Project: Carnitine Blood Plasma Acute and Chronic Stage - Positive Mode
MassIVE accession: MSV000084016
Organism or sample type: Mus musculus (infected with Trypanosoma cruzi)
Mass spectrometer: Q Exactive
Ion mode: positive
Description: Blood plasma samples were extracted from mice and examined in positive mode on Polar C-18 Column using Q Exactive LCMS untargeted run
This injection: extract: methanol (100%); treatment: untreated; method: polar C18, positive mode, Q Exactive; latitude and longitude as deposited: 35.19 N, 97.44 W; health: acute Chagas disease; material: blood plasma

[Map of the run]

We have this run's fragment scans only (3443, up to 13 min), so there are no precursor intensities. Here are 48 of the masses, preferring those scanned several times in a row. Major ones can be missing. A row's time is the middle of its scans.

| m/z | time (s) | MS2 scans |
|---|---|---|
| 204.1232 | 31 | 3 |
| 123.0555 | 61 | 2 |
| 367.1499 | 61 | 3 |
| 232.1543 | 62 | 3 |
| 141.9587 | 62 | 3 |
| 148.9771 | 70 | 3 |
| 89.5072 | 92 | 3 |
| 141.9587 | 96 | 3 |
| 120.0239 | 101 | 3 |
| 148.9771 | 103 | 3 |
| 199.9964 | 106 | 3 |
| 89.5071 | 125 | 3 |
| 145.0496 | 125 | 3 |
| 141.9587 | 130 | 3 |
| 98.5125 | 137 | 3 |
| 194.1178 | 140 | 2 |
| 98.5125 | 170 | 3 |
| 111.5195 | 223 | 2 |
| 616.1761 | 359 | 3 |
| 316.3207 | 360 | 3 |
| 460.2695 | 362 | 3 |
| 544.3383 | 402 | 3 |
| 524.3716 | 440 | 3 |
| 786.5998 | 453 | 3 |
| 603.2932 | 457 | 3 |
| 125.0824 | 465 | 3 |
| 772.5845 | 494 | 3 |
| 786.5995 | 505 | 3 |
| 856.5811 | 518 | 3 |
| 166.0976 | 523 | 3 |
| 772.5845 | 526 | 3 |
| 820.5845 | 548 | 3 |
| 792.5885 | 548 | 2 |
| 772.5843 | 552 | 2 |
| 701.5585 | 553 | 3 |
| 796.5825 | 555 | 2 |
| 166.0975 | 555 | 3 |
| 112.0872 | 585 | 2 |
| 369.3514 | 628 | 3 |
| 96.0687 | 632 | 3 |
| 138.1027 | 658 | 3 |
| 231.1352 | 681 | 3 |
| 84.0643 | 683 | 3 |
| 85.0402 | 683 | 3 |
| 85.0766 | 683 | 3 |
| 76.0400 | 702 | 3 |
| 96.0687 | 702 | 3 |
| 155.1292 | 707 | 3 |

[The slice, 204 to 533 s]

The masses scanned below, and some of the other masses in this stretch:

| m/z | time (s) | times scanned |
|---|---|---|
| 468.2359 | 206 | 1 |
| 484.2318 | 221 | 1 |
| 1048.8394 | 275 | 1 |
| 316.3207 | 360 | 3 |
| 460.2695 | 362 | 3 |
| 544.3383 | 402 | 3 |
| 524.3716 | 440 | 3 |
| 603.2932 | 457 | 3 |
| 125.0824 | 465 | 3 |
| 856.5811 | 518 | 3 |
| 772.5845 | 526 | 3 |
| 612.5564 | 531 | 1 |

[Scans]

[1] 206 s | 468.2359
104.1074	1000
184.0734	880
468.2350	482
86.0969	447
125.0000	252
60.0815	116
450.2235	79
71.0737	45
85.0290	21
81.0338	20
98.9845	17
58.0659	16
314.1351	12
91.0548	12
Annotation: Tentatively the lipid LPC 12:2;O2 (C20H38NO9P, [M+H]+).
Peak assignments:
  m/z 468.2350 C20H39NO9P+ precursor
  m/z 184.0734 C5H15NO4P+
  m/z 125.0000 C2H6O4P+
  m/z 104.1074 C5H14NO+
  m/z 86.0969 C5H12N+
  m/z 60.0815 C3H10N+

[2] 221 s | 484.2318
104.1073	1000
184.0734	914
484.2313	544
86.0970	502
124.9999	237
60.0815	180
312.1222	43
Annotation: Ion C20H39NO10P+, likely [M+H]+ of C20H38NO10P; structure open. Class: Glycerophospholipids.
Candidates for C20H38NO10P [M+H]+, with the chance of each:
  CCCCCC(=O)OCC(COP(=O)([O-])OCC[N+](C)(C)C)OC(=O)CCCCC(=O)O (in silico) (0.04)
  CCCCCCC(=O)OCC(COP(=O)([O-])OCC[N+](C)(C)C)OC(=O)CCCC(=O)O (in silico) (0.04)
  CCCCCC(=O)OC(COC(=O)CCCCC(=O)O)COP(=O)([O-])OCC[N+](C)(C)C (in silico) (0.03)
  other (0.89)
Peak assignments:
  m/z 484.2313 C20H39NO10P+ precursor
  m/z 312.1222 C11H23NO7P+
  m/z 184.0734 C5H15NO4P+
  m/z 124.9999 C2H6O4P+
  m/z 104.1073 C5H14NO+
  m/z 86.0970 C5H12N+
  m/z 60.0815 C3H10N+

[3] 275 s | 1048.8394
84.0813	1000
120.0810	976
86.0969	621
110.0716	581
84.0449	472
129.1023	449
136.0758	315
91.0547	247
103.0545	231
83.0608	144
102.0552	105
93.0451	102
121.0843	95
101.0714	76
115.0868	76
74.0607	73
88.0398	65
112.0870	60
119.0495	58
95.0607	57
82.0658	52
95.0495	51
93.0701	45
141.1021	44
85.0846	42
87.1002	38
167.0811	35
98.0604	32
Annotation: Small ions: 120.0810 C8H10N+, 115.0868 C5H11N2O+, 112.0870 C5H10N3+, 110.0716 C5H8N3+, 103.0545 C8H7+, 102.0552 C4H8NO2+, 101.0714 C4H9N2O+, 95.0607 C5H7N2+, 95.0495 C6H7O+, 93.0451 C5H5N2+, 91.0547 C7H7+, 88.0398 C3H6NO2+, 86.0969 C5H12N+, 84.0813 C5H10N+, 84.0449 C4H6NO+, 83.0608 C4H7N2+, 82.0658 C5H8N+, 74.0607 C3H8NO+. Formula: undetermined. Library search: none.

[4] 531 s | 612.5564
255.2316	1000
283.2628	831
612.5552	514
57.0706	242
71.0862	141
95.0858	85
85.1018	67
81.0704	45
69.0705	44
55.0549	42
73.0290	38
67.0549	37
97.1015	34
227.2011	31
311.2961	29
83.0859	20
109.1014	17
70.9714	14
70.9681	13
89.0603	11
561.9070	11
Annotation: Ion C37H74NO5+, likely [M]+ of C37H74NO5; structure open.
Candidates for C37H74NO5 [M]+, with the chance of each:
  CCCCCCCCCCCCCCCC(=O)OCC[N+](C)(CCO)CCOC(=O)CCCCCCCCCCCCC (in silico) (0.18)
  other (0.82)
Peak assignments:
  m/z 612.5552 C37H74NO5+ precursor
  m/z 283.2628 C18H35O2+
  m/z 255.2316 C16H31O2+
  m/z 95.0858 C7H11+
  m/z 85.1018 C6H13+
  m/z 81.0704 C6H9+
  m/z 71.0862 C5H11+
  m/z 69.0705 C5H9+
  m/z 57.0706 C4H9+
  m/z 55.0549 C4H7+

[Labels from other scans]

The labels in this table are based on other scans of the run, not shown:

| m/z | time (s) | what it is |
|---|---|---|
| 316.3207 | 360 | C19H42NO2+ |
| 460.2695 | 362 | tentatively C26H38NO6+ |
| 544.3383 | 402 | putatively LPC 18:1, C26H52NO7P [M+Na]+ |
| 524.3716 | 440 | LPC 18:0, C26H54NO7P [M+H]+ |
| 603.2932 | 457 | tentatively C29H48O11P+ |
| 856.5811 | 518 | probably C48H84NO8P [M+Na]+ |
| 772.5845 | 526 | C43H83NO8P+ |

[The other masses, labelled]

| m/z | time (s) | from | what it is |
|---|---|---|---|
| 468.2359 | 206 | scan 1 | tentatively LPC 12:2;O2, C20H38NO9P [M+H]+ |
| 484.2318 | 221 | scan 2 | probably C20H38NO10P [M+H]+ |
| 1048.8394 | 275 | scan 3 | unlabelled |
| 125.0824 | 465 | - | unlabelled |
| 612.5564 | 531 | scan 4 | probably C37H74NO5 [M]+ |